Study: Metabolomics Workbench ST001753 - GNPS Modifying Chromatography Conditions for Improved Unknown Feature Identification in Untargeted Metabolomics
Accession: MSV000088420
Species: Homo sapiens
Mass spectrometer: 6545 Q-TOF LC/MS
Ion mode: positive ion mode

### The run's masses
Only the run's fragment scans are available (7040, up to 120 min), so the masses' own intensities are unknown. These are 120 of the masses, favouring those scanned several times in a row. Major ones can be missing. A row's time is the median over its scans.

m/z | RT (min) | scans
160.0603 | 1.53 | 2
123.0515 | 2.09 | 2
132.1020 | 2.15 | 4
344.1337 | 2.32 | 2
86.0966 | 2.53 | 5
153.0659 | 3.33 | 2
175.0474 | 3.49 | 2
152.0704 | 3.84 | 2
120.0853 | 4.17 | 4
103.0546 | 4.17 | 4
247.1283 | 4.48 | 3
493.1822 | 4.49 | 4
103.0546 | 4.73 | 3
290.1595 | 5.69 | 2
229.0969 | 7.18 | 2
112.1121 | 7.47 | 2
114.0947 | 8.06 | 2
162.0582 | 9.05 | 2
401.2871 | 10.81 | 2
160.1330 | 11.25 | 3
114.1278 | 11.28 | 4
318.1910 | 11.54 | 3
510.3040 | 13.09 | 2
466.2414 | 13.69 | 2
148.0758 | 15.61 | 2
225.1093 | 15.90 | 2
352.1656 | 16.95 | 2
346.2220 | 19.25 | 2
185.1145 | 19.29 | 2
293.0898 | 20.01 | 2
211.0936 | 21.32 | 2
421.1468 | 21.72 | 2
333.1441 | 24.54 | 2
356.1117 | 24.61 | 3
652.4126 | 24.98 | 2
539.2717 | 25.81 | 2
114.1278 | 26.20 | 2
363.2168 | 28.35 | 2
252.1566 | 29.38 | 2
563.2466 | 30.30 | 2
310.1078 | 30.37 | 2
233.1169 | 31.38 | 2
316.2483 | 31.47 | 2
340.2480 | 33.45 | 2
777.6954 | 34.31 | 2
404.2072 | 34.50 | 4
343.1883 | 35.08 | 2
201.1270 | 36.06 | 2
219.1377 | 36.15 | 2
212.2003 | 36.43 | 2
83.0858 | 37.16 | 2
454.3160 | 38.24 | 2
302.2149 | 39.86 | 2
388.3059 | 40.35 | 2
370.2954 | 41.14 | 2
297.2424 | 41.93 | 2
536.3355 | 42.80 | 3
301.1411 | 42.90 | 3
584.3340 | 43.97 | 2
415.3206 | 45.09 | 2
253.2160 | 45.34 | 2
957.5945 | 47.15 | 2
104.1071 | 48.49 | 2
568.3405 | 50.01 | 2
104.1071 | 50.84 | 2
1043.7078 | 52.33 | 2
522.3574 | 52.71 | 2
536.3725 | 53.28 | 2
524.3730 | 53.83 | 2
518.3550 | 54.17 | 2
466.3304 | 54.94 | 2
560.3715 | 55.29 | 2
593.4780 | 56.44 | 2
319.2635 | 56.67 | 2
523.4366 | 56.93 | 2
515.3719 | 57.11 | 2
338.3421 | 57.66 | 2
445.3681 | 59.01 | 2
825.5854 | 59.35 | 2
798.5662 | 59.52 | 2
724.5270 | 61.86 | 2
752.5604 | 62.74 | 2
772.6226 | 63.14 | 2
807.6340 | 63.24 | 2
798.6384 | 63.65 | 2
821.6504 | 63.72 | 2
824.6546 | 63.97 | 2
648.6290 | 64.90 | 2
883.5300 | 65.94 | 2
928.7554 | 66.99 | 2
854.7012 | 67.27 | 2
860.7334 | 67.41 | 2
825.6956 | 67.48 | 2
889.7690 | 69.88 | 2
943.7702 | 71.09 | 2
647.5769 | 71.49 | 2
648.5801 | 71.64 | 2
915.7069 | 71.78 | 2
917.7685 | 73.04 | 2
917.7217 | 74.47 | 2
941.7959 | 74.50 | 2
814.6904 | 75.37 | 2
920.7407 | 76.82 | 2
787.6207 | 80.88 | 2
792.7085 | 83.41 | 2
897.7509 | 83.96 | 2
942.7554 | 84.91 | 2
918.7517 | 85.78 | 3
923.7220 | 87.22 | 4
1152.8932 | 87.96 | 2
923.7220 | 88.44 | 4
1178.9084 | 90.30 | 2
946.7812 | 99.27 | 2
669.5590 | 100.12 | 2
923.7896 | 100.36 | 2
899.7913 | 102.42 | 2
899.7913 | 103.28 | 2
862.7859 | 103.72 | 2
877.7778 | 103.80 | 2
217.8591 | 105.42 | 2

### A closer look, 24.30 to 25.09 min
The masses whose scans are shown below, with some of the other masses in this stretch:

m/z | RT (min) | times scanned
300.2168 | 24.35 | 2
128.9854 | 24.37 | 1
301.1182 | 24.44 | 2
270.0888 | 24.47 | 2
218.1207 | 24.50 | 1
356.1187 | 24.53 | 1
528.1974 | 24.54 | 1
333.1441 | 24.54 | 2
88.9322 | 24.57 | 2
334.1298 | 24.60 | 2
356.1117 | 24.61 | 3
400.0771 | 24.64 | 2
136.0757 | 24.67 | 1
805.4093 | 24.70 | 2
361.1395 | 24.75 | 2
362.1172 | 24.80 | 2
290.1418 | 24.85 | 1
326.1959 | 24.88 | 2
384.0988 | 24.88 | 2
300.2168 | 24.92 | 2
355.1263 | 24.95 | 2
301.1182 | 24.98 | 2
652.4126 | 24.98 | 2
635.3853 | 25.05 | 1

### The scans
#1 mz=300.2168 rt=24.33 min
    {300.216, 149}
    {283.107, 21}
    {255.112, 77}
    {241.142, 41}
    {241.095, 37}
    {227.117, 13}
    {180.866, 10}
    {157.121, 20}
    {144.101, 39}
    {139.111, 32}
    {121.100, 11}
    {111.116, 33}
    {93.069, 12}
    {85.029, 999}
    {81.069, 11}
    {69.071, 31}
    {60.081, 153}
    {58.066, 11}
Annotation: [M+H]+ of CAR 9:1, C16H29NO4 (rule-based lipid annotation). The chain is known only by its carbons and double bonds.
Assigned peaks: 60.081 = C3H10N+ | 85.029 = C4H5O2+ | 241.142 = C13H21O4+ (loss of C3H9N) | 300.216 = C16H30NO4+ (precursor)

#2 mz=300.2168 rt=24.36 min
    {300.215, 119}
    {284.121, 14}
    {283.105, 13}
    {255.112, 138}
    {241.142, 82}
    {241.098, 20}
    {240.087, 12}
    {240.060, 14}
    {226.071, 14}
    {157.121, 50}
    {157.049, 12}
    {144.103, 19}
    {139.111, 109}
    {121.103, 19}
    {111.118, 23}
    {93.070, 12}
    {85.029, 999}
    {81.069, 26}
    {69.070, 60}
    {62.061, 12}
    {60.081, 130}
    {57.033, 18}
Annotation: Lipid: CAR 9:1 (C16H29NO4, [M+H]+). Double-bond position and branching are not determined.
Assigned peaks: 60.081 = C3H10N+ | 69.070 = C5H9+ | 85.029 = C4H5O2+ | 139.111 = C9H15O+ | 300.215 = C16H30NO4+ (precursor)

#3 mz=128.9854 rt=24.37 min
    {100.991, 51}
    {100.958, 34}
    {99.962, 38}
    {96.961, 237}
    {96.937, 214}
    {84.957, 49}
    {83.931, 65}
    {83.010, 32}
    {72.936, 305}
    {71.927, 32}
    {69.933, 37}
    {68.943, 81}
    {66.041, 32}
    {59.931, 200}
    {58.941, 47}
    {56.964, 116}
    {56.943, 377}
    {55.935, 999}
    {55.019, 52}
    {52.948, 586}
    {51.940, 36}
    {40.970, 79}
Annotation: Likely inorganic or metal-containing ion. Confidence 0.80.

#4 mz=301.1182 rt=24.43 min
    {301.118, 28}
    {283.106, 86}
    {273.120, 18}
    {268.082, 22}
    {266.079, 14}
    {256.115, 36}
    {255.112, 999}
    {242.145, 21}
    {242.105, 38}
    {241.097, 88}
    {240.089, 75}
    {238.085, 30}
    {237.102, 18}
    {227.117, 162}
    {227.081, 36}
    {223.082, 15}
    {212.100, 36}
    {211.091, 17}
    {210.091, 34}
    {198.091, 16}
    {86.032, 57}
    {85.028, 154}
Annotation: C16H17N2O4+; most likely C16H16N2O4 as [M+H]+. No structure assigned. Confidence 0.82.
Ranked candidates for C16H16N2O4 [M+H]+: C=CC1=C(C)C(=CC2=C(C)C(=CCC(=O)O)C(=O)N2)NC1=O (in silico): 5% | C=CC1=C(C)C(=O)NC1=CC1=C(C)C(=CCC(=O)O)C(=O)N1 (in silico): 5% | none of these: 90%
Assigned peaks: 85.028 = C4H5O2+ | 227.117 = C14H15N2O+ (loss of C2H2O3) | 241.097 = C14H13N2O2+ (loss of C2H4O2) | 255.112 = C15H15N2O2+ (loss of CH2O2) | 283.106 = C16H15N2O3+ (loss of H2O) | 301.118 = C16H17N2O4+ (precursor)

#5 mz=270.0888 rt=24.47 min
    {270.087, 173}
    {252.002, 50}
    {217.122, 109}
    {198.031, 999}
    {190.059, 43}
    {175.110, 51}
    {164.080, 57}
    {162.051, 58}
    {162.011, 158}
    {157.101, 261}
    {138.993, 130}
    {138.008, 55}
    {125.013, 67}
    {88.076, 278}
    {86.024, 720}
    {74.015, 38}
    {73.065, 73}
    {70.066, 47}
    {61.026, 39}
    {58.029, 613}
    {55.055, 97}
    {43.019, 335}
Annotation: Formula only (level 4): C12H16NO4P, [M+H]+.
Assigned peaks: 43.019 = C2H3O+ | 58.029 = C2H4NO+ | 70.066 = C4H8N+ | 73.065 = C4H9O+ | 88.076 = C4H10NO+ | 198.031 = C8H9NO3P+ (loss of C4H8O) | 270.087 = C12H17NO4P+ (precursor)

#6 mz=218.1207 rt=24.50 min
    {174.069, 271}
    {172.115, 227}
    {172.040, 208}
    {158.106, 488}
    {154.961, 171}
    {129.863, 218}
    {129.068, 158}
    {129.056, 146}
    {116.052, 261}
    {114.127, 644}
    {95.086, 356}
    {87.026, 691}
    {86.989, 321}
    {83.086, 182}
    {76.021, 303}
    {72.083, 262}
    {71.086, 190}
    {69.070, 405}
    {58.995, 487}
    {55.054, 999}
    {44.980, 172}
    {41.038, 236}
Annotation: Best ion formula, uncertain: C10H20NO2S+. Confidence 0.76. Class: Carboxylic acids and derivatives.
Ranked candidates for C10H19NO2S [M+H]+: 2-hexyl-1,3-thiazolidine-4-carboxylic acid, CCCCCCC1NC(C(=O)O)CS1: 16% | none of these: 84%
Assigned peaks: 41.038 = C3H5+ | 55.054 = C4H7+ | 58.995 = C2H3S+ | 69.070 = C5H9+ | 71.086 = C5H11+ | 76.021 = C2H6NS+ | 83.086 = C6H11+ | 86.989 = C3H3OS+ | 87.026 = C4H7S+ | 95.086 = C7H11+ | 114.127 = C7H16N+ | 116.052 = C5H10NS+ | 172.115 = C9H18NS+ (loss of CH2O2)

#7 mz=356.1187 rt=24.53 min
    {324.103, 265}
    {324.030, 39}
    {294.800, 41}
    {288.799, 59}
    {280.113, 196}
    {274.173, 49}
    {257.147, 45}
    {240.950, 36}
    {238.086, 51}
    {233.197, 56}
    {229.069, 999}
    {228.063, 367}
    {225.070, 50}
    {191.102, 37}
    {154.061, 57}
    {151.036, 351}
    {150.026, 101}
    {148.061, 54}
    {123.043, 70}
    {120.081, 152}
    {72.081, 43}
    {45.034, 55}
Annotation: Low-mass fragments fit 120.081 C8H10N+, 45.034 C2H5O+. Formula: undetermined. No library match.

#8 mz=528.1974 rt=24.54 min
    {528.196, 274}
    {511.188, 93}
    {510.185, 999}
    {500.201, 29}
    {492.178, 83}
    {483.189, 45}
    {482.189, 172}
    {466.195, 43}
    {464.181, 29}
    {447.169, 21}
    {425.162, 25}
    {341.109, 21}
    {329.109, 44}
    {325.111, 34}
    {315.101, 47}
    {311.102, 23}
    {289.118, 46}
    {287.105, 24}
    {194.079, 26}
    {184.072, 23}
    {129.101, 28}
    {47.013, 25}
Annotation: Best ion formula, uncertain: C26H30N3O9+. Confidence 0.55.
Assigned peaks: 289.118 = C15H17N2O4+ | 315.101 = C21H15O3+ | 466.195 = C25H28N3O6+ (loss of CH2O3) | 482.189 = C25H28N3O7+ (loss of CH2O2) | 510.185 = C26H28N3O8+ (loss of H2O) | 528.196 = C26H30N3O9+ (precursor)

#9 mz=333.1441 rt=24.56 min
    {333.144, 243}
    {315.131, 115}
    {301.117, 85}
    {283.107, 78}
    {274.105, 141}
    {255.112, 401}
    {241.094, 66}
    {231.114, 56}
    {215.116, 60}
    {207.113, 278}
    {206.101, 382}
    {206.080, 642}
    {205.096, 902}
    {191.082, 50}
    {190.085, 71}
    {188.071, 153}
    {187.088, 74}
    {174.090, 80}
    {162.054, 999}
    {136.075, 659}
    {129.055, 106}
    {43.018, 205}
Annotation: Best ion formula, uncertain: C17H21N2O5+. Confidence 0.69.
Assigned peaks: 43.018 = C2H3O+ | 129.055 = C6H9O3+ | 136.075 = C8H10NO+ | 162.054 = C9H8NO2+ | 191.082 = C10H11N2O2+ | 205.096 = C11H13N2O2+ | 206.080 = C11H12NO3+ | 207.113 = C11H15N2O2+ | 255.112 = C15H15N2O2+ (loss of C2H6O3) | 283.107 = C16H15N2O3+ | 301.117 = C16H17N2O4+ (loss of CH4O) | 333.144 = C17H21N2O5+ (precursor)

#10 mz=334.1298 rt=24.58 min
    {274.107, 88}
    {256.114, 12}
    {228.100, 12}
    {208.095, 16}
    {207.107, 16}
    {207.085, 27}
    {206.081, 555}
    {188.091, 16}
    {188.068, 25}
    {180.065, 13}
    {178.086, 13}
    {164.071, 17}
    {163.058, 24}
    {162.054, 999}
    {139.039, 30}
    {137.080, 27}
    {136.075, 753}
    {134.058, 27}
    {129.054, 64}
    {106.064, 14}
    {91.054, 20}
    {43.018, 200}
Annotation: Low-mass fragments fit 136.075 C8H10NO+, 43.018 C2H3O+. Tentative formulas, best first: C17H20NO6+, score 0.18. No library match.

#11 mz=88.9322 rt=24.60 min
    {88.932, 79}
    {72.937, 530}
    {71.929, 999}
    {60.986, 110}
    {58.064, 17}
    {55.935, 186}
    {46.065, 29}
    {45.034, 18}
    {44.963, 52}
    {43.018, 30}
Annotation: Likely inorganic or metal-containing ion. Confidence 0.80.

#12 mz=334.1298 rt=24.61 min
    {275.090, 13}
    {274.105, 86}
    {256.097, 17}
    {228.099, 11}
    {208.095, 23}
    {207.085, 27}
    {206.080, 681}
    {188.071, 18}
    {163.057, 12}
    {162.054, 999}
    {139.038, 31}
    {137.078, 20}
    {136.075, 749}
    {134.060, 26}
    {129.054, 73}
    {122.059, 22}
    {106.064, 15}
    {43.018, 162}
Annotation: Low-mass fragments fit 43.018 C2H3O+. Tentative formulas, best first: C17H20NO6+, score 0.35. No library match.

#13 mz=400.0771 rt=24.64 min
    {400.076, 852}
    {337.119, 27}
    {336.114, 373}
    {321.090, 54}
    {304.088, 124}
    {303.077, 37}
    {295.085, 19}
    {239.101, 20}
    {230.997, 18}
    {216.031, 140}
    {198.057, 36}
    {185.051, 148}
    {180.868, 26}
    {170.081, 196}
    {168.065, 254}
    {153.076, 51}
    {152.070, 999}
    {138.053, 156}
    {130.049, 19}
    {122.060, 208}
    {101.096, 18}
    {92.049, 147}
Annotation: [M+H]+ of C16H15F2N3O5S, probably COc1ccnc(CS(=O)(=O)c2nc3ccc(OC(F)F)cc3[nH]2)c1OC. Confidence 0.80. Class: Benzimidazoles.
Ranked candidates for C16H15F2N3O5S [M+H]+: COc1ccnc(CS(=O)(=O)c2nc3ccc(OC(F)F)cc3[nH]2)c1OC: 80% | none of these: 20%
Assigned peaks: 92.049 = C6H6N+ | 122.060 = C7H8NO+ | 152.070 = C8H10NO2+ (piece *Cc1nccc(OC)c1OC) | 304.088 = C15H12F2N3O2+ (loss of CH4O3S) | 336.114 = C16H16F2N3O3+ (loss of O2S) | 400.076 = C16H16F2N3O5S+ (precursor)

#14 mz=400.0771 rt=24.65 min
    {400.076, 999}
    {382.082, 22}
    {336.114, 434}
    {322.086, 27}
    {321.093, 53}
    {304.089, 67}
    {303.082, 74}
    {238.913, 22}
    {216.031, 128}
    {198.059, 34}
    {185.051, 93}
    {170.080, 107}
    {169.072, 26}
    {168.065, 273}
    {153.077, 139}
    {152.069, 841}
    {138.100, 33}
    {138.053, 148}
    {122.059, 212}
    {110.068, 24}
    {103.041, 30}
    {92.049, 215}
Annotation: [M+H]+ of C16H15F2N3O5S, probably COc1ccnc(CS(=O)(=O)c2nc3ccc(OC(F)F)cc3[nH]2)c1OC. Confidence 0.79. Class: Benzimidazoles.
Ranked candidates for C16H15F2N3O5S [M+H]+: COc1ccnc(CS(=O)(=O)c2nc3ccc(OC(F)F)cc3[nH]2)c1OC: 79% | none of these: 21%
Assigned peaks: 122.059 = C7H8NO+ | 152.069 = C8H10NO2+ (piece *Cc1nccc(OC)c1OC) | 216.031 = C8H10NO4S+ (piece *S(=O)(=O)Cc1nccc(OC)c1OC) | 304.089 = C15H12F2N3O2+ (loss of CH4O3S) | 336.114 = C16H16F2N3O3+ (loss of O2S) | 400.076 = C16H16F2N3O5S+ (precursor)

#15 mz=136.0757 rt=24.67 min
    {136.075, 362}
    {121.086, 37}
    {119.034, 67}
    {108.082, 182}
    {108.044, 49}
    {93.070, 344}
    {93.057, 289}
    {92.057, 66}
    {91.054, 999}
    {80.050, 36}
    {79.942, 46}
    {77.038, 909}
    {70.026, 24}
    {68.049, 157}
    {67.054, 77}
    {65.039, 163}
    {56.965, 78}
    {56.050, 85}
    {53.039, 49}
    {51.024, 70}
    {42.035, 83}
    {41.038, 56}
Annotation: Ion formula C8H10NO+; adduct and structure open. Confidence 1.00.
Assigned peaks: 41.038 = C3H5+ (loss of C5H5NO) | 53.039 = C4H5+ (loss of C4H5NO) | 56.050 = C3H6N+ (loss of C5H4O) | 65.039 = C5H5+ (loss of C3H5NO) | 67.054 = C5H7+ (loss of C3H3NO) | 68.049 = C4H6N+ (loss of C4H4O) | 77.038 = C6H5+ (loss of C2H5NO) | 91.054 = C7H7+ (loss of CH3NO) | 93.070 = C7H9+ (loss of HNCO) | 108.044 = C6H6NO+ (loss of C2H4) | 136.075 = C8H10NO+ (precursor)

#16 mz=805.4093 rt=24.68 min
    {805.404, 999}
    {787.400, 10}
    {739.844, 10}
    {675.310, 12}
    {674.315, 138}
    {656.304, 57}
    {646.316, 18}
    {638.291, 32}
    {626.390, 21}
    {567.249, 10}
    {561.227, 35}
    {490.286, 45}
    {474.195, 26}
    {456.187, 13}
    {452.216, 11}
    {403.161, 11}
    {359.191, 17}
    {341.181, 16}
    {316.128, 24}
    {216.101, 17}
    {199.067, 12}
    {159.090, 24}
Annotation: Tentatively CC(C)CC(NC(=O)C(C)NC(=O)C(CO)NC(=O)C(CC(C)C)NC(=O)C(Cc1c[nH]c2ccccc12)NC(=O)C(CCC(=O)O)NC(=O)C(N)CO)C(=O)O or a related isomer (C37H56N8O12, [M+H]+). Confidence 0.51.
Assigned peaks: 216.101 = C13H14NO2+ | 452.216 = C25H30N3O5+ | 638.291 = C30H44N3O12+ | 787.400 = C37H55N8O11+ (loss of H2O) | 805.404 = C37H57N8O12+ (precursor)

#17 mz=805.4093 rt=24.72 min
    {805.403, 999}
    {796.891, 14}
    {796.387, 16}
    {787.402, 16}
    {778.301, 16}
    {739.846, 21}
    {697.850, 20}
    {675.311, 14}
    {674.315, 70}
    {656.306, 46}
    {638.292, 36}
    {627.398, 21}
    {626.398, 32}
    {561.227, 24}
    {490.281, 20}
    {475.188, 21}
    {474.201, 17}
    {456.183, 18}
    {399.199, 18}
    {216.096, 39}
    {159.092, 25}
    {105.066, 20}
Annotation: Tentatively CC(C)CC(NC(=O)C(C)NC(=O)C(CO)NC(=O)C(CC(C)C)NC(=O)C(Cc1c[nH]c2ccccc12)NC(=O)C(CCC(=O)O)NC(=O)C(N)CO)C(=O)O or a related isomer (C37H56N8O12, [M+H]+). This scan alone may not settle the call. Confidence 0.51.
Assigned peaks: 105.066 = C3H9N2O2+ | 159.092 = C10H11N2+ | 475.188 = C16H27N8O9+ | 805.403 = C37H57N8O12+ (precursor)

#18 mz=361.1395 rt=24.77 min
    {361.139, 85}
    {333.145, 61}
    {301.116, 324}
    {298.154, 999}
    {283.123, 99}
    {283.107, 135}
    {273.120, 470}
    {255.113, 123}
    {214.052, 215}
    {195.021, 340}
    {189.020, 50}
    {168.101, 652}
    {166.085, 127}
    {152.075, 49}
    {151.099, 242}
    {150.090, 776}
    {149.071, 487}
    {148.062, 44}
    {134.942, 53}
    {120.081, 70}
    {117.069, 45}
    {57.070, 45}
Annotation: C18H21N2O6+; most likely C18H20N2O6 as [M+H]+. No structure assigned. This scan alone may not settle the call. Confidence 0.90.
Ranked candidates for C18H20N2O6 [M+H]+: CC1=C(CCC(=O)O)C(=Cc2[nH]c(C=O)c(C)c2CCC(=O)O)NC1=O (in silico): 8% | Cc1c(-c2[nH]c(C=O)c(CCC(=O)O)c2C)[nH]c(C=O)c1CCC(=O)O (in silico): 3% | Cc1c(C=O)[nH]c(-c2[nH]c(C=O)c(C)c2CCC(=O)O)c1CCC(=O)O (in silico): 3% | none of these: 86%
Assigned peaks: 57.070 = C4H9+ | 117.069 = C9H9+ | 120.081 = C8H10N+ | 149.071 = C8H9N2O+ | 150.090 = C9H12NO+ | 151.099 = C9H13NO+• | 168.101 = C9H14NO2+ | 255.113 = C15H15N2O2+ | 283.107 = C16H15N2O3+ (loss of C2H6O3) | 333.145 = C17H21N2O5+ (loss of CO) | 361.139 = C18H21N2O6+ (precursor)

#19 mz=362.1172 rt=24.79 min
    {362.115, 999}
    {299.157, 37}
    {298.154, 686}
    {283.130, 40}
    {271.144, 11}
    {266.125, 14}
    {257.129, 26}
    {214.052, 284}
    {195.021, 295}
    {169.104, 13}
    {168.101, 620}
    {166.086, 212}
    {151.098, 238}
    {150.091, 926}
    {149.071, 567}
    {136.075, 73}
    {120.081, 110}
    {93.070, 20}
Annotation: Level 3: C17H19N3O4S | [M+H]+ | Omeprazole sulfone or isomer | COc1ccc2[nH]c(S(=O)(=O)Cc3ncc(C)c(OC)c3C)nc2c1. (Organoheterocyclic compounds / Benzimidazoles).
Assigned peaks: 93.070 = C7H9+ | 120.081 = C8H10N+ | 136.075 = C8H10NO+ | 149.071 = C8H9N2O+ | 150.091 = C9H12NO+ | 151.098 = C9H13NO+• | 166.086 = C9H12NO2+ | 168.101 = C9H14NO2+ | 195.021 = C8H7N2O2S+ | 214.052 = C9H12NO3S+ | 298.154 = C17H20N3O2+ (loss of O2S) | 362.115 = C17H20N3O4S+ (precursor)

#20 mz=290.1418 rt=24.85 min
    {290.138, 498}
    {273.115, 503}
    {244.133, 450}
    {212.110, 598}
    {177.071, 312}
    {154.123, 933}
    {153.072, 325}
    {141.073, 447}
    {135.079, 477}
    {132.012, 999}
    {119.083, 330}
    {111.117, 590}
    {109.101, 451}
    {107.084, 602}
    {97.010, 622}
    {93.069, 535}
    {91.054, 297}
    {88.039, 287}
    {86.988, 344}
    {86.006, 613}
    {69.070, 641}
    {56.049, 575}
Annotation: Precursor loses NH3 to 273.115. Low-mass fragments fit 111.117 C8H15+, 109.101 C8H13+, 93.069 C7H9+, 91.054 C7H7+, 88.039 C3H6NO2+, 69.070 C5H9+, 56.049 C3H6N+. Formula: undetermined. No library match.

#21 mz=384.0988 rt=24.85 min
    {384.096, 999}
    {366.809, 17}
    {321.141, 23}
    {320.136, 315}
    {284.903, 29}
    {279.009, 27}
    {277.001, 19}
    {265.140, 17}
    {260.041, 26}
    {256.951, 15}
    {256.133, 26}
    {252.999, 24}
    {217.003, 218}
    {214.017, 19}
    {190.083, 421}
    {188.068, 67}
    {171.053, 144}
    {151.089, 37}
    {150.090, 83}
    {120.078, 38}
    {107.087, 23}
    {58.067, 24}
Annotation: Comes out with scan 19, and together they fit one molecule, C17H19N3O4S, as [M+H]+ there and [M+Na]+ here. [M+Na]+ of C17H19N3O4S, probably Omeprazole sulfone, COc1ccc2nc(S(=O)(=O)Cc3ncc(C)c(OC)c3C)[nH]c2c1. Confidence 0.83. Class: Benzimidazoles.
Ranked candidates for C17H19N3O4S [M+Na]+: Omeprazole sulfone, COc1ccc2nc(S(=O)(=O)Cc3ncc(C)c(OC)c3C)[nH]c2c1: 83% | 5-hydroxyomeprazole, COc1ccc2nc([S+]([O-])Cc3ncc(CO)c(OC)c3C)[nH]c2c1: 5% | none of these: 12%
Assigned peaks: 120.078 = C6H11NNa+ | 150.090 = C9H12NO+ (piece *Cc1ncc(C)c(OC)c1C) | 171.053 = C8H8N2NaO+ | 188.068 = C9H11NNaO2+ | 214.017 = C8H8NO4S+ | 217.003 = C8H6N2NaO2S+ | 256.133 = C16H18NO2+ | 279.009 = C14H8NaO3S+ | 320.136 = C17H19N3NaO2+ (loss of O2S) | 384.096 = C17H19N3NaO4S+ (precursor)

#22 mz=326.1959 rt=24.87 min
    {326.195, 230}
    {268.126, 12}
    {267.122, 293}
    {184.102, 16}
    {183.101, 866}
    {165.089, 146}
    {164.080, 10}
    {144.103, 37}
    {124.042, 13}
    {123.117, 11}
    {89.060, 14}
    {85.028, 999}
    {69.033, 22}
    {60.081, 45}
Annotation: Lipid: CAR 10:3;O (C17H27NO5, [M+H]+). Only the carbons, unsaturation and extra oxygens of the chain are known.
Assigned peaks: 60.081 = C3H10N+ | 85.028 = C4H5O2+ | 183.101 = C10H15O3+ | 267.122 = C14H19O5+ (loss of C3H9N) | 326.195 = C17H28NO5+ (precursor)

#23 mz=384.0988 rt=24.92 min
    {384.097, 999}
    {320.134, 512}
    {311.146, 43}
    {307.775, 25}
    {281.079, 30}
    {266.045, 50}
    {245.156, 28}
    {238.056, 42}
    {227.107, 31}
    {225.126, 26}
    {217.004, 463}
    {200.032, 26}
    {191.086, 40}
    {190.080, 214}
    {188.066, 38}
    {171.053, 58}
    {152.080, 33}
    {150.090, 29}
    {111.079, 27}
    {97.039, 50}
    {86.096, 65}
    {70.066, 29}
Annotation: Elutes with scan 19, and together they fit one molecule, C17H19N3O4S, as [M+H]+ there and [M+Na]+ here. That would make the ion C17H19N3NaO4S+.

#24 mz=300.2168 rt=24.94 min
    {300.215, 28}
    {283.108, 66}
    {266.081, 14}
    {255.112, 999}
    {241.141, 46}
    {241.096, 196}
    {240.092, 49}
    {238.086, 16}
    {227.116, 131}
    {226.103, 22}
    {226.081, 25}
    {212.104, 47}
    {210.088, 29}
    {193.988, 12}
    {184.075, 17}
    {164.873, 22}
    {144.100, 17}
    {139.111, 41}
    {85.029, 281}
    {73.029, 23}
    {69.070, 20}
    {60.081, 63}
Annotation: Ion formula C16H30NO4+; adduct and structure open. Much of the strong signal is not assigned to this ion.

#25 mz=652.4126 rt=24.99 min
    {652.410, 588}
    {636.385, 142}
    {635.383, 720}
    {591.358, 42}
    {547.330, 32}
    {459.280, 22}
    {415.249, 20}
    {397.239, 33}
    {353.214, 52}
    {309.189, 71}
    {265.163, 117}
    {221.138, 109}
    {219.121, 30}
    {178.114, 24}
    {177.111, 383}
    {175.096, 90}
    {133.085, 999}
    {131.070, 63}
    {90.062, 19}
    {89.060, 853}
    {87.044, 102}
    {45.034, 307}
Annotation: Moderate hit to HO-PEG14-OH, OCCOCCOCCOCCOCCOCCOCCOCCOCCOCCOCCOCCOCCOCCO; C28H58O15 as [M+NH4]+. The formula is firmer than the structure.
Assigned peaks: 87.044 = C4H7O2+ | 89.060 = C4H9O2+ | 131.070 = C6H11O3+ | 133.085 = C6H13O3+ | 175.096 = C8H15O4+ | 177.111 = C8H17O4+ | 221.138 = C10H21O5+ | 652.410 = C28H62NO15+ (precursor)

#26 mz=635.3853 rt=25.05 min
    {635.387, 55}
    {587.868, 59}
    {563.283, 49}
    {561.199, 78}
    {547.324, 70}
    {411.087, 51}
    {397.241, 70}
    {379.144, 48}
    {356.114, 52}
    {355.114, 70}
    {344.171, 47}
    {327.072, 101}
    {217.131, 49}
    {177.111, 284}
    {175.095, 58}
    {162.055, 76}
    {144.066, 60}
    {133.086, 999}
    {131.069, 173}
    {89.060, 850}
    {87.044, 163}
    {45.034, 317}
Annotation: Appears at about the same time as scan 25, and the two masses fit one molecule, C28H58O15, as [M+NH4]+ there and [M+H]+ here. [M+H]+ of C28H58O15, probably HO-PEG14-OH, OCCOCCOCCOCCOCCOCCOCCOCCOCCOCCOCCOCCOCCOCCO. Confidence 0.85. Class: Organooxygen compounds.
Ranked candidates for C28H58O15 [M+H]+: HO-PEG14-OH, OCCOCCOCCOCCOCCOCCOCCOCCOCCOCCOCCOCCOCCOCCO: 85% | COC(COCCO)COCC(COCC(COCC(COCC(COCC(COCCO)OC)OC)OC)OC)OC: 5% | none of these: 10%
Assigned peaks: 45.034 = C2H5O+ | 87.044 = C4H7O2+ | 89.060 = C4H9O2+ (piece *CCOCCO) | 133.086 = C6H13O3+ (piece *CCOCCOCCO) | 177.111 = C8H17O4+ (piece *CCOCCOCCOCCO) | 379.144 = C12H27O13+ | 397.241 = C18H37O9+ (piece *CCOCCOCCOCCOCCOCCOCCOCCOCCO) | 635.387 = C28H59O15+ (precursor)

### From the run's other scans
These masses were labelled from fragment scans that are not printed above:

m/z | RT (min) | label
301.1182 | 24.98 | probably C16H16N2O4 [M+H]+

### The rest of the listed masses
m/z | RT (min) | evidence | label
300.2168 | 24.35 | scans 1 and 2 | CAR 9:1, C16H29NO4 [M+H]+
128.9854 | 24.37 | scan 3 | probably an inorganic or metal-containing ion
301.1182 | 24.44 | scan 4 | probably C16H16N2O4 [M+H]+
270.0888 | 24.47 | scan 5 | probably C12H16NO4P [M+H]+
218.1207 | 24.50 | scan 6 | tentatively C10H20NO2S+
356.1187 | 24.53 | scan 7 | no label
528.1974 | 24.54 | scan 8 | tentatively C26H30N3O9+
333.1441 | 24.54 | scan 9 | tentatively C17H21N2O5+
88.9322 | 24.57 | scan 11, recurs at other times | probably an inorganic or metal-containing ion (perhaps background, or a peak's tail)
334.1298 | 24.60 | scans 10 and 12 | no label
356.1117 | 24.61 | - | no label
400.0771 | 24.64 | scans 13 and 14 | likely COc1ccnc(CS(=O)(=O)c2nc3ccc(OC(F)F)cc3[nH]2)c1OC, C16H15F2N3O5S [M+H]+
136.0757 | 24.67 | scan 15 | C8H10NO+
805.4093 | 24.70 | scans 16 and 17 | tentatively CC(C)CC(NC(=O)C(C)NC(=O)C(CO)NC(=O)C(CC(C)C)NC(=O)C(Cc1c[nH]c2ccccc12)NC(=O)C(CCC(=O)O)NC(=O)C(N)CO)C(=O)O or an isomer, C37H56N8O12 [M+H]+
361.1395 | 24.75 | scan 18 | probably C18H20N2O6 [M+H]+
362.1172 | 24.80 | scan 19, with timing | probably [M+H]+ of the molecule that gives 384.0988 (likely Omeprazole sulfone)
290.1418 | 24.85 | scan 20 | no label
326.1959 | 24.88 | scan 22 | CAR 10:3;O, C17H27NO5 [M+H]+
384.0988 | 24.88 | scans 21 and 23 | likely Omeprazole sulfone, C17H19N3O4S [M+Na]+
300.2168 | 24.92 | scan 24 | probably C16H30NO4+ (the spectrum may be mixed)
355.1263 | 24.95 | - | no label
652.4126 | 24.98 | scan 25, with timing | probably [M+NH4]+ of the molecule that gives 635.3853 (likely HO-PEG14-OH), usually a lab contaminant
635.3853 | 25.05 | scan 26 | likely HO-PEG14-OH, C28H58O15 [M+H]+, usually a lab contaminant

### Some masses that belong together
- At 24.88 min, 2 masses probably come from one molecule, likely Omeprazole sulfone (C17H19N3O4S): 384.0988 [M+Na]+ and 362.1172 [M+H]+.
- At 25.05 min, 2 masses probably come from one molecule, likely HO-PEG14-OH (C28H58O15), usually a lab contaminant: 635.3853 [M+H]+ and 652.4126 [M+NH4]+.